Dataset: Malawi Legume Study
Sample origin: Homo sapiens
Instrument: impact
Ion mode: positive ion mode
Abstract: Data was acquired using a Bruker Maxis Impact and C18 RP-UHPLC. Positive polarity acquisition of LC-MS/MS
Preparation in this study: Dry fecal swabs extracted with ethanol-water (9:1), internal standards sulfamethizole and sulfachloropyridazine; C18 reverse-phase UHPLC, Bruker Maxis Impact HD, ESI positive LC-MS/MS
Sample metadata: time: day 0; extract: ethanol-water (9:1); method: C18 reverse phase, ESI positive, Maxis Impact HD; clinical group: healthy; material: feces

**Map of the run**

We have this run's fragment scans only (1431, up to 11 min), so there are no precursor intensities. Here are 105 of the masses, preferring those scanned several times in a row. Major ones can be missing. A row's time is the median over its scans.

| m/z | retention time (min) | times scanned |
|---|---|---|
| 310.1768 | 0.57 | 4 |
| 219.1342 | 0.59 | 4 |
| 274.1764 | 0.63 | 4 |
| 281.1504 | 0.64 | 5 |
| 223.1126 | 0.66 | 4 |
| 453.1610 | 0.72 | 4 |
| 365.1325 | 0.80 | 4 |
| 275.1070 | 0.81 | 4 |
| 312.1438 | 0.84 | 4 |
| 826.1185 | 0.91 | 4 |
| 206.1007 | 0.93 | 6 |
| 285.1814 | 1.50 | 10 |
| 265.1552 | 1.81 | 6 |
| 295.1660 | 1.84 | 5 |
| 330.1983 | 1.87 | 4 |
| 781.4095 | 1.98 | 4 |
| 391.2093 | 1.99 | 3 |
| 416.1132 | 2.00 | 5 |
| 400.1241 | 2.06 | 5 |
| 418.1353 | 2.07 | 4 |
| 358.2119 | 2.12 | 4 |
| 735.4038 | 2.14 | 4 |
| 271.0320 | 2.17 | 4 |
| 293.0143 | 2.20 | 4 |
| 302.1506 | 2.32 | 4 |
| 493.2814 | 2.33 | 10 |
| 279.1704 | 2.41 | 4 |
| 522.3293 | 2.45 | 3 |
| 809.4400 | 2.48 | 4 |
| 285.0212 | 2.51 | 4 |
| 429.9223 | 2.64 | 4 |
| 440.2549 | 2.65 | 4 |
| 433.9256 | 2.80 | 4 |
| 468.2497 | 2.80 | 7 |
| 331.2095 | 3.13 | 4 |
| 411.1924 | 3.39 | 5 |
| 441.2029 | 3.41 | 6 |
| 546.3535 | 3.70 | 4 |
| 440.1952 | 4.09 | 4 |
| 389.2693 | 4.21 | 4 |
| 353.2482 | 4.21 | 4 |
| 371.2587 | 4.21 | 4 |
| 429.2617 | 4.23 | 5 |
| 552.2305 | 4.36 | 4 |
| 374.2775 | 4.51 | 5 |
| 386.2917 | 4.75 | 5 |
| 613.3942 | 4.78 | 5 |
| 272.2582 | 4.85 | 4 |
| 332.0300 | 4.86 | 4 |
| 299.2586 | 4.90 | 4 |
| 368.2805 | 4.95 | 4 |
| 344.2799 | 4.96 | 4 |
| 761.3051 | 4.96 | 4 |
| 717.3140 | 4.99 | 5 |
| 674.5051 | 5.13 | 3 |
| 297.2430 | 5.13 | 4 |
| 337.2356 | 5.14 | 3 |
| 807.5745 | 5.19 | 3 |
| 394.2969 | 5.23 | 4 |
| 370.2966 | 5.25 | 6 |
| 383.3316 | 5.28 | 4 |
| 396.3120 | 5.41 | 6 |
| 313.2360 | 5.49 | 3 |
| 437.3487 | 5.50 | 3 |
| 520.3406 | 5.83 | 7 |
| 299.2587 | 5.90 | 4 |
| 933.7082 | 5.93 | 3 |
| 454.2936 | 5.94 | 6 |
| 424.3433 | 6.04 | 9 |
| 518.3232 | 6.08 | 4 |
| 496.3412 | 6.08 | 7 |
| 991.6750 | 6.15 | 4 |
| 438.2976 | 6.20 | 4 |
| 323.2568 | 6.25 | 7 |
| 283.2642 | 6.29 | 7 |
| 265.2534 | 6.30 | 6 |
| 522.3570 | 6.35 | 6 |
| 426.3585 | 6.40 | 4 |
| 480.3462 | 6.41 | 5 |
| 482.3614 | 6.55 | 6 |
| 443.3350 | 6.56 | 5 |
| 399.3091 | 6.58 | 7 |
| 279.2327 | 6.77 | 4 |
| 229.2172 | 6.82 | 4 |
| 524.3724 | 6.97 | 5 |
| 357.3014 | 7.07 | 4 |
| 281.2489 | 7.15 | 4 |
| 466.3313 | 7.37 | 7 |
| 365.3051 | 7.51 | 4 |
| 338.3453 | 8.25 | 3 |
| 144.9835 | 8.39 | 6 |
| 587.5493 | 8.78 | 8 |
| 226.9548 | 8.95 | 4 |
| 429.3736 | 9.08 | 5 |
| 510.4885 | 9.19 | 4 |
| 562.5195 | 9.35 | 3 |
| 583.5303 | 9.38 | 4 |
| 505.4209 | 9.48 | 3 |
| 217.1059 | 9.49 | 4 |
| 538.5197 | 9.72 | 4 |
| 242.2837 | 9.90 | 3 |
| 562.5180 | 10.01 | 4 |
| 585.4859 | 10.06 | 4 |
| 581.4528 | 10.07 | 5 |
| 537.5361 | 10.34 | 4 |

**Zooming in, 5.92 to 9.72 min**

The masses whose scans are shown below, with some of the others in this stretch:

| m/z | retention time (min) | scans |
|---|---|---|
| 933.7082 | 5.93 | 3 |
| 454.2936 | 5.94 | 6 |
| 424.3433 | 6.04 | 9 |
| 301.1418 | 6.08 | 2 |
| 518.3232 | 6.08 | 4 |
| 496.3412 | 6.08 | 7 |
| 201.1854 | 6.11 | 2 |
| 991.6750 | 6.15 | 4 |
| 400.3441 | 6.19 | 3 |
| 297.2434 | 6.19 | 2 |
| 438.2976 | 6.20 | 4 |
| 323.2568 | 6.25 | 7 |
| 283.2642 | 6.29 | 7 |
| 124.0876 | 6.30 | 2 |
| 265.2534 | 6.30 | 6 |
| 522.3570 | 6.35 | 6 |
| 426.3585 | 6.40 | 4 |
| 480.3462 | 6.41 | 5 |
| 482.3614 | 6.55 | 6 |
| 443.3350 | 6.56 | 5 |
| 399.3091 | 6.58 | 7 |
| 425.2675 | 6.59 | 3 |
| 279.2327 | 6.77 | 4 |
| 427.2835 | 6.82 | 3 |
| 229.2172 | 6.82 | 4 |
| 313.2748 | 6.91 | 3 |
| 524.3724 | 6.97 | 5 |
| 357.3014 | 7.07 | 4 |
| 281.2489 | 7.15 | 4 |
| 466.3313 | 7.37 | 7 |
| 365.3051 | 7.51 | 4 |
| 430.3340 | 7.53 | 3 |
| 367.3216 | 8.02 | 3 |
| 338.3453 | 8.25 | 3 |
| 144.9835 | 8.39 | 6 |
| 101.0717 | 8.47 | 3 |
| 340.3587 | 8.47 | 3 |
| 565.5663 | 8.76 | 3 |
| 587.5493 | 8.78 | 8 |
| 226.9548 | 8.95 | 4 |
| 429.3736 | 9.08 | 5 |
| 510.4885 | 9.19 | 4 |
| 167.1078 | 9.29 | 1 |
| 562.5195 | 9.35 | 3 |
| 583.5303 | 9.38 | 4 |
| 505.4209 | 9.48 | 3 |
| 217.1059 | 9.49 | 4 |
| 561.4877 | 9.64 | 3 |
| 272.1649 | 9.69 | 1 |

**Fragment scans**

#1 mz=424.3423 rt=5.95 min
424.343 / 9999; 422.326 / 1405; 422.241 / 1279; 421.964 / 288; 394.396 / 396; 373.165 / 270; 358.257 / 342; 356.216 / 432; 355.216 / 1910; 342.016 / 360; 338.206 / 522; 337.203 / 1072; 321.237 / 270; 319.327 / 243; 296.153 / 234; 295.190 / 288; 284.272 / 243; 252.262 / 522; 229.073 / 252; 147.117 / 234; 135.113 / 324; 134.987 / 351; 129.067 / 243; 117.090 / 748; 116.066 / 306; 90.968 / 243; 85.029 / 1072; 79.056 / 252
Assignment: Tentative composition C25H46NO4+. A better scan would help confirm this.

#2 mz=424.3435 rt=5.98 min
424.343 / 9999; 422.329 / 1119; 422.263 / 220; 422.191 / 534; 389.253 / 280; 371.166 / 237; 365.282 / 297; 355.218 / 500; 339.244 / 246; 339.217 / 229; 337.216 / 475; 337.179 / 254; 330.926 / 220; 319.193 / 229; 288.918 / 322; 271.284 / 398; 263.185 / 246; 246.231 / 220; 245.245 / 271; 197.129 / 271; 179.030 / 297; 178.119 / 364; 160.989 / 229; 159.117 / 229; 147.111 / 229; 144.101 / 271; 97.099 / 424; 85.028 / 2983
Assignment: Tentative composition C25H46NO4+.

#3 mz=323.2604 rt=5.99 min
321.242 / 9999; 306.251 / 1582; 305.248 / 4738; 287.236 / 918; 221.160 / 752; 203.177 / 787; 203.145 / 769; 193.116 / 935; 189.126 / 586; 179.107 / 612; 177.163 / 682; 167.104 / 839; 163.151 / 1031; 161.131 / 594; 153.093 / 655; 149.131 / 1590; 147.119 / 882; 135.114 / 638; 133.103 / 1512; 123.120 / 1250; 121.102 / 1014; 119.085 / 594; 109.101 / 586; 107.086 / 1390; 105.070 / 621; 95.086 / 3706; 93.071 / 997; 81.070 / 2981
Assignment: Tentative composition C20H35O3+. Another ion of the same compound would help confirm this.

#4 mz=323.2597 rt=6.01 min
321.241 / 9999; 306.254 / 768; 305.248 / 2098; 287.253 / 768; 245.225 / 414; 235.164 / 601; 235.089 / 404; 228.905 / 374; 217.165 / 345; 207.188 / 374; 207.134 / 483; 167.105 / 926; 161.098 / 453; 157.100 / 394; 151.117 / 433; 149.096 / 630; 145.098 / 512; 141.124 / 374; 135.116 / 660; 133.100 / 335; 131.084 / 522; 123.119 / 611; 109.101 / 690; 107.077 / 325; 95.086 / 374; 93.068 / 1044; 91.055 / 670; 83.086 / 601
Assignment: Tentative composition C20H35O3+.

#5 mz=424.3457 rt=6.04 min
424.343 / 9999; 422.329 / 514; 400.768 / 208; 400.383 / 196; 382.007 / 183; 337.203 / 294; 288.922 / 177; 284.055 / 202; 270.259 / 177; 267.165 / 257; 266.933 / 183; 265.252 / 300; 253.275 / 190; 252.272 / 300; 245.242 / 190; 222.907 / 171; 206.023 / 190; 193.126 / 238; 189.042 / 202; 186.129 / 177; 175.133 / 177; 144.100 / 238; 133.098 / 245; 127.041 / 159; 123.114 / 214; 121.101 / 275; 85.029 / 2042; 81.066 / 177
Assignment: Fragments with one fitting formula: 121.101 C9H13+, 85.029 C4H5O2+.

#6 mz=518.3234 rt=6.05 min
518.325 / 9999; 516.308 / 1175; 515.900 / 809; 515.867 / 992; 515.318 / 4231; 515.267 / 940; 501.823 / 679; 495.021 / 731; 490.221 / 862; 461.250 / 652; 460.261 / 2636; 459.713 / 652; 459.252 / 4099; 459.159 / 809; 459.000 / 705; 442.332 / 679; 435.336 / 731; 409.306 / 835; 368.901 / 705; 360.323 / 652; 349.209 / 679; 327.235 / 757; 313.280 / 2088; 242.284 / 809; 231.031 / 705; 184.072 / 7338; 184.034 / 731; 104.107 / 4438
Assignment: Tentative composition C24H50NNaO7P+.

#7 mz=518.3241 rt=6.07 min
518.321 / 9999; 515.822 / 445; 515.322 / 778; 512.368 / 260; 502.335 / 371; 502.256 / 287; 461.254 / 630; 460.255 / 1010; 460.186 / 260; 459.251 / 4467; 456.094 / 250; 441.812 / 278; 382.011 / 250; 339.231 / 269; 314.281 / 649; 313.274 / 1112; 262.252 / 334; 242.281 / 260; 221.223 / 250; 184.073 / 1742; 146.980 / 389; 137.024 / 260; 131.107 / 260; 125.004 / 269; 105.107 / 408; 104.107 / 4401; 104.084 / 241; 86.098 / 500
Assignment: Probably LPC 16:0, C24H50NO7P, as [M+Na]+. Confidence 0.86.
Peak assignments:
- 518.321 C24H50NNaO7P+ precursor
- 459.251 C21H41NaO7P+
- 313.274 C19H37O3+
- 262.252 C18H32N+
- 137.024 C7H5O3+
- 131.107 C7H15O2+
- 104.107 C5H14NO+

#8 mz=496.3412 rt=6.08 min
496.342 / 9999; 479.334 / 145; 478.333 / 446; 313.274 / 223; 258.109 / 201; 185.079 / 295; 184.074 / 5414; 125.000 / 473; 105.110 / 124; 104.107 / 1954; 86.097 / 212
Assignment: Appears at about the same time as scan 7, and together they fit one molecule, C24H50NO7P, as [M+Na]+ there and [M+H]+ here. [M+H]+ of LPC 16:0, C24H50NO7P (rule-based lipid annotation).
Peak assignments:
- 496.342 C24H51NO7P+ precursor
- 313.274 C19H37O3+
- 184.074 C5H15NO4P+
- 125.000 C2H6O4P+
- 104.107 C5H14NO+

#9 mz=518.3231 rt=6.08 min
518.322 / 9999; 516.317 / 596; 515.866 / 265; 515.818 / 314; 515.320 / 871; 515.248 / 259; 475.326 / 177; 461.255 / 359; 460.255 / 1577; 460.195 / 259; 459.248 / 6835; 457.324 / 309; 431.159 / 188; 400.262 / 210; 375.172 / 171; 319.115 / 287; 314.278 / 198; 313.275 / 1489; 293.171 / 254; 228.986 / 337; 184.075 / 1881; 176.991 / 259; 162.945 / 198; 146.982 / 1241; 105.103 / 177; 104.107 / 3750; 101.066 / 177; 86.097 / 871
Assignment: A weak lead: LPC 16:0, C24H50NO7P, [M+Na]+. Confidence 0.65.
Peak assignments:
- 459.248 C21H41NaO7P+
- 313.275 C19H37O3+
- 184.075 C12H10NO+
- 146.982 C2H5NaO4P+
- 104.107 C5H14NO+
- 86.097 C5H12N+

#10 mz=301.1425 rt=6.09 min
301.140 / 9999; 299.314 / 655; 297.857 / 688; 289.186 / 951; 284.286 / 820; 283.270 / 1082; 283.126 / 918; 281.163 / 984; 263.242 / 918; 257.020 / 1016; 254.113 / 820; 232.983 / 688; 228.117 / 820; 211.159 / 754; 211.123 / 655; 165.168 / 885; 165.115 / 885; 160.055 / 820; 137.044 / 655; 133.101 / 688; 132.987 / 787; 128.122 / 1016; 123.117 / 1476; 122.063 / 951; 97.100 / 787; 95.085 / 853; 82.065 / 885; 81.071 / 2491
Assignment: Tentative composition C16H22NaO4+. A better scan would help confirm this.

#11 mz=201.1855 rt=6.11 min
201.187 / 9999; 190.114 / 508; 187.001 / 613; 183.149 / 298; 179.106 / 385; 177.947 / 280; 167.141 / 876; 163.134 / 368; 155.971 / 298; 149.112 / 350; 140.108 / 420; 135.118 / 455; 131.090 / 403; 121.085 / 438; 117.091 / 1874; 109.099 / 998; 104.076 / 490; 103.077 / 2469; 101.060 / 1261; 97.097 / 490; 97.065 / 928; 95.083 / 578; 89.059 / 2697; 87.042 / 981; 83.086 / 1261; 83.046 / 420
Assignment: Fragments with one fitting formula: 89.059 C4H9O2+, 83.086 C6H11+.

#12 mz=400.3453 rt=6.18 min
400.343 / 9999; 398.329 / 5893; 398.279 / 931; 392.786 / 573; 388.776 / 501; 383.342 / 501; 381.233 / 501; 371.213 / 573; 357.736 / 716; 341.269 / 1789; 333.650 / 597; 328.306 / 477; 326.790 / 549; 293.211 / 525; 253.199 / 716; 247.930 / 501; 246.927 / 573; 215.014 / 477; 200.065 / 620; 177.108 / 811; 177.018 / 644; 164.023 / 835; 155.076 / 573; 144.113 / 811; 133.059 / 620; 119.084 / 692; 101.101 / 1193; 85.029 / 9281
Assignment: Fragments with one fitting formula: 144.113 C6H14N3O+, 85.029 C4H5O2+.

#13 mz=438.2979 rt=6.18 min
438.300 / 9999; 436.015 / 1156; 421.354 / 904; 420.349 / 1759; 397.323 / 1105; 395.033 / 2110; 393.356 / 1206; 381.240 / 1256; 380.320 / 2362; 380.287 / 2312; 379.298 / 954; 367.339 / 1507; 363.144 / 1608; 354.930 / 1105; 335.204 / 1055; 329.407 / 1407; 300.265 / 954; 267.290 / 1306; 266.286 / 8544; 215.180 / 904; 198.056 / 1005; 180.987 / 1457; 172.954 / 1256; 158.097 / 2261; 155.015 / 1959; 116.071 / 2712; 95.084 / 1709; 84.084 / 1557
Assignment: Tentative composition C23H45KNO4+. Another ion of the same compound would help confirm this.

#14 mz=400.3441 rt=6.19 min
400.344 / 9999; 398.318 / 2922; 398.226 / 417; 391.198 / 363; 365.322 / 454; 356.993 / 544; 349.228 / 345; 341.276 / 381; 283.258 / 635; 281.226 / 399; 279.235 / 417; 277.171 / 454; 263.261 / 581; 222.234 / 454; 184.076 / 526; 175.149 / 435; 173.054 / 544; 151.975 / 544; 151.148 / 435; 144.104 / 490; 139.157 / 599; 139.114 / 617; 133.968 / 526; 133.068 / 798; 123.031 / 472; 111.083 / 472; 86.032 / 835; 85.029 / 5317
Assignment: Tentative composition C23H46NO4+.

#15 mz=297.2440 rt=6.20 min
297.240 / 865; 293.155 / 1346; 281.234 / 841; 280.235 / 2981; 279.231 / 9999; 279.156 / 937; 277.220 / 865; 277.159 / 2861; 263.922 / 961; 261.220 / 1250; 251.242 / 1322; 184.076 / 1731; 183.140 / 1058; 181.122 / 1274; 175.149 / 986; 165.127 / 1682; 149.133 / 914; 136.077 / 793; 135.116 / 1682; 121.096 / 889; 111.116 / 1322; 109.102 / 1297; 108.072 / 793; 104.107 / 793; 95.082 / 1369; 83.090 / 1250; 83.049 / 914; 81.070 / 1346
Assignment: Tentative composition C18H33O3+.

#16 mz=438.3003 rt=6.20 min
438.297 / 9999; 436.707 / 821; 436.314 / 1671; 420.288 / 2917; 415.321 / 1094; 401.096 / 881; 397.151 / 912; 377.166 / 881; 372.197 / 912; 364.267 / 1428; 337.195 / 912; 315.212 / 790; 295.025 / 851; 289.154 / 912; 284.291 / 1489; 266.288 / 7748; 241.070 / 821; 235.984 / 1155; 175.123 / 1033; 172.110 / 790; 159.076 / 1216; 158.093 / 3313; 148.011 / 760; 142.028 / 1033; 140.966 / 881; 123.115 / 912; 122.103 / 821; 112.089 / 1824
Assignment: Ion formula C21H45NO6P+; adduct and structure open. A better scan would help confirm this.

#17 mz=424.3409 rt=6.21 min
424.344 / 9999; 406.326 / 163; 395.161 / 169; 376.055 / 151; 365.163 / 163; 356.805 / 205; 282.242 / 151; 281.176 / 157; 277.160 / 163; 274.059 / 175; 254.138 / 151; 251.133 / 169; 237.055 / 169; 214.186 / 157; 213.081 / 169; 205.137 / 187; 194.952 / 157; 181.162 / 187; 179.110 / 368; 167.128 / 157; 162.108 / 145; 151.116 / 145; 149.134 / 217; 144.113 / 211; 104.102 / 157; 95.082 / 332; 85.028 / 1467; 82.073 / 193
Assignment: Tentative composition C25H46NO4+. A better scan would help confirm this.

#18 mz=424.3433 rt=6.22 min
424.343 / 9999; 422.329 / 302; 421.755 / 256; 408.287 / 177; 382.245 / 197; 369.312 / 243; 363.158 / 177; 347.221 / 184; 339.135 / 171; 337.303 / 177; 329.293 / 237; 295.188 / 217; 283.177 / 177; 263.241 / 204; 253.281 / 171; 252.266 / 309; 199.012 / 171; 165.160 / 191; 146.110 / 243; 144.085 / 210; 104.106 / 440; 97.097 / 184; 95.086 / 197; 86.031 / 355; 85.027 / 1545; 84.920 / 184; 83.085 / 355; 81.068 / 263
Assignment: Tentative composition C25H46NO4+.

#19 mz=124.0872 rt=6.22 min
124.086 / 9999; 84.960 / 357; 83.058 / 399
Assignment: Tentative composition C6H10N3+. A better scan would help confirm this.

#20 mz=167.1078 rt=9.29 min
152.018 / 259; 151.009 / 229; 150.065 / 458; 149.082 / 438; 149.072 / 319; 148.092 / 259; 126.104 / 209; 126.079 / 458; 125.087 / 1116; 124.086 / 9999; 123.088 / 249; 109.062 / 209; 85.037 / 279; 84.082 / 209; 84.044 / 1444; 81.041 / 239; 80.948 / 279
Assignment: Not annotated.

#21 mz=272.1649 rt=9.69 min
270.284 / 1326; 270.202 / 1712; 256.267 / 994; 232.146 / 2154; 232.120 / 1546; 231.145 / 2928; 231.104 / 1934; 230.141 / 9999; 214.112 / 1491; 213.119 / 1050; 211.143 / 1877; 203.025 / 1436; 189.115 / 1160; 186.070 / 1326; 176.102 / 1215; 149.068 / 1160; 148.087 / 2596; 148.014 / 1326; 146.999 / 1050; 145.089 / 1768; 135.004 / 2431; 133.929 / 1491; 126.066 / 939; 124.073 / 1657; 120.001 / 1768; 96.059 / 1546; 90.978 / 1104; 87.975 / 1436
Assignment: Not annotated.

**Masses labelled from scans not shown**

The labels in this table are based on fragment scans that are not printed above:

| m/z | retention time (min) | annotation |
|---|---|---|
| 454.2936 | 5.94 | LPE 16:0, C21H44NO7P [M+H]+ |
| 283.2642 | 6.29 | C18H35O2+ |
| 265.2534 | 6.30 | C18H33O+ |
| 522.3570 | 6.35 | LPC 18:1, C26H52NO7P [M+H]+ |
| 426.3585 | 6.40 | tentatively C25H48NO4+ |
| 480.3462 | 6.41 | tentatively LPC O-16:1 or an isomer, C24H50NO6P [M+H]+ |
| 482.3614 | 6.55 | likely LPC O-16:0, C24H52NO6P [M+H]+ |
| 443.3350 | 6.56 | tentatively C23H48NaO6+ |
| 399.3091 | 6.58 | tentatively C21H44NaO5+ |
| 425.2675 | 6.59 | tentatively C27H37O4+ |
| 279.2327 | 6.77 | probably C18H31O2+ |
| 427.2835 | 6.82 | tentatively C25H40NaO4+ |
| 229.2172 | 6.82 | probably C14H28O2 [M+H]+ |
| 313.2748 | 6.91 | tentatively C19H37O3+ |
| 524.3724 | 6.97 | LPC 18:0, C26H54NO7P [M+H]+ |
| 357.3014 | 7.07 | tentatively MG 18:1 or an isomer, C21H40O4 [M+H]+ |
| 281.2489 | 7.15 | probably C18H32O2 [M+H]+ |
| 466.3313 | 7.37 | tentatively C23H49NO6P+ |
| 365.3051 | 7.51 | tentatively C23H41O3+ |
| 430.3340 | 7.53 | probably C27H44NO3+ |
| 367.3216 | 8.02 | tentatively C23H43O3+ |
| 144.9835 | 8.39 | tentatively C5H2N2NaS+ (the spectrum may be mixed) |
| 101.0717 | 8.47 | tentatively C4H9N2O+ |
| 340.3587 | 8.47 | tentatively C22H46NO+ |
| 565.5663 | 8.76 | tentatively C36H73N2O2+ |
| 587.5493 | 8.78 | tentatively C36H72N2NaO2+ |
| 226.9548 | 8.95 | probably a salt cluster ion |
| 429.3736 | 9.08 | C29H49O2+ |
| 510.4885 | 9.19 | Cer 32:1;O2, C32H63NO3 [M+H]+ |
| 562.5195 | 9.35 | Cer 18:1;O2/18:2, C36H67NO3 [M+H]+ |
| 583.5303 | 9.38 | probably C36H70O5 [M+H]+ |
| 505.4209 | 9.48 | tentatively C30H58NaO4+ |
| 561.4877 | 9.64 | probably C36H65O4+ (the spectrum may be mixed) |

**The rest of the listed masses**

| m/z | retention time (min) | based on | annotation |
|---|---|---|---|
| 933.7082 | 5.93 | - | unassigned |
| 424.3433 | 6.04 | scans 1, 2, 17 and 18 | tentatively C25H46NO4+ |
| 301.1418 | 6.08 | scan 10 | tentatively C16H22NaO4+ |
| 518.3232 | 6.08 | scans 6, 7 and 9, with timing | probably [M+Na]+ of the molecule that gives 496.3412 (LPC 16:0) |
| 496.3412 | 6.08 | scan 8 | LPC 16:0, C24H50NO7P [M+H]+ |
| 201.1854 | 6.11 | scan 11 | unassigned |
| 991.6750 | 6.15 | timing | probably [2M+H]+ of the molecule that gives 496.3412 (LPC 16:0) |
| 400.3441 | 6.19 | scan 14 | tentatively C23H46NO4+ |
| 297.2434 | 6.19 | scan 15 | tentatively C18H33O3+ |
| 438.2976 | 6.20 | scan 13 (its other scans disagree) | tentatively C23H45KNO4+ |
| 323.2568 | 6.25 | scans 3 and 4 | tentatively C20H35O3+ |
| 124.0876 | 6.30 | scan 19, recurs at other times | tentatively C6H10N3+ (perhaps background, or a peak's tail) |
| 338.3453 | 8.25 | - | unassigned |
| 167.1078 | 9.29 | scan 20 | unassigned |
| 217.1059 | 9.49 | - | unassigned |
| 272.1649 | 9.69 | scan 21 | unassigned |

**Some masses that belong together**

- At 6.08 min, 3 masses probably come from one molecule, LPC 16:0 (C24H50NO7P): 496.3412 [M+H]+, 518.3232 [M+Na]+ and 991.6750 [2M+H]+.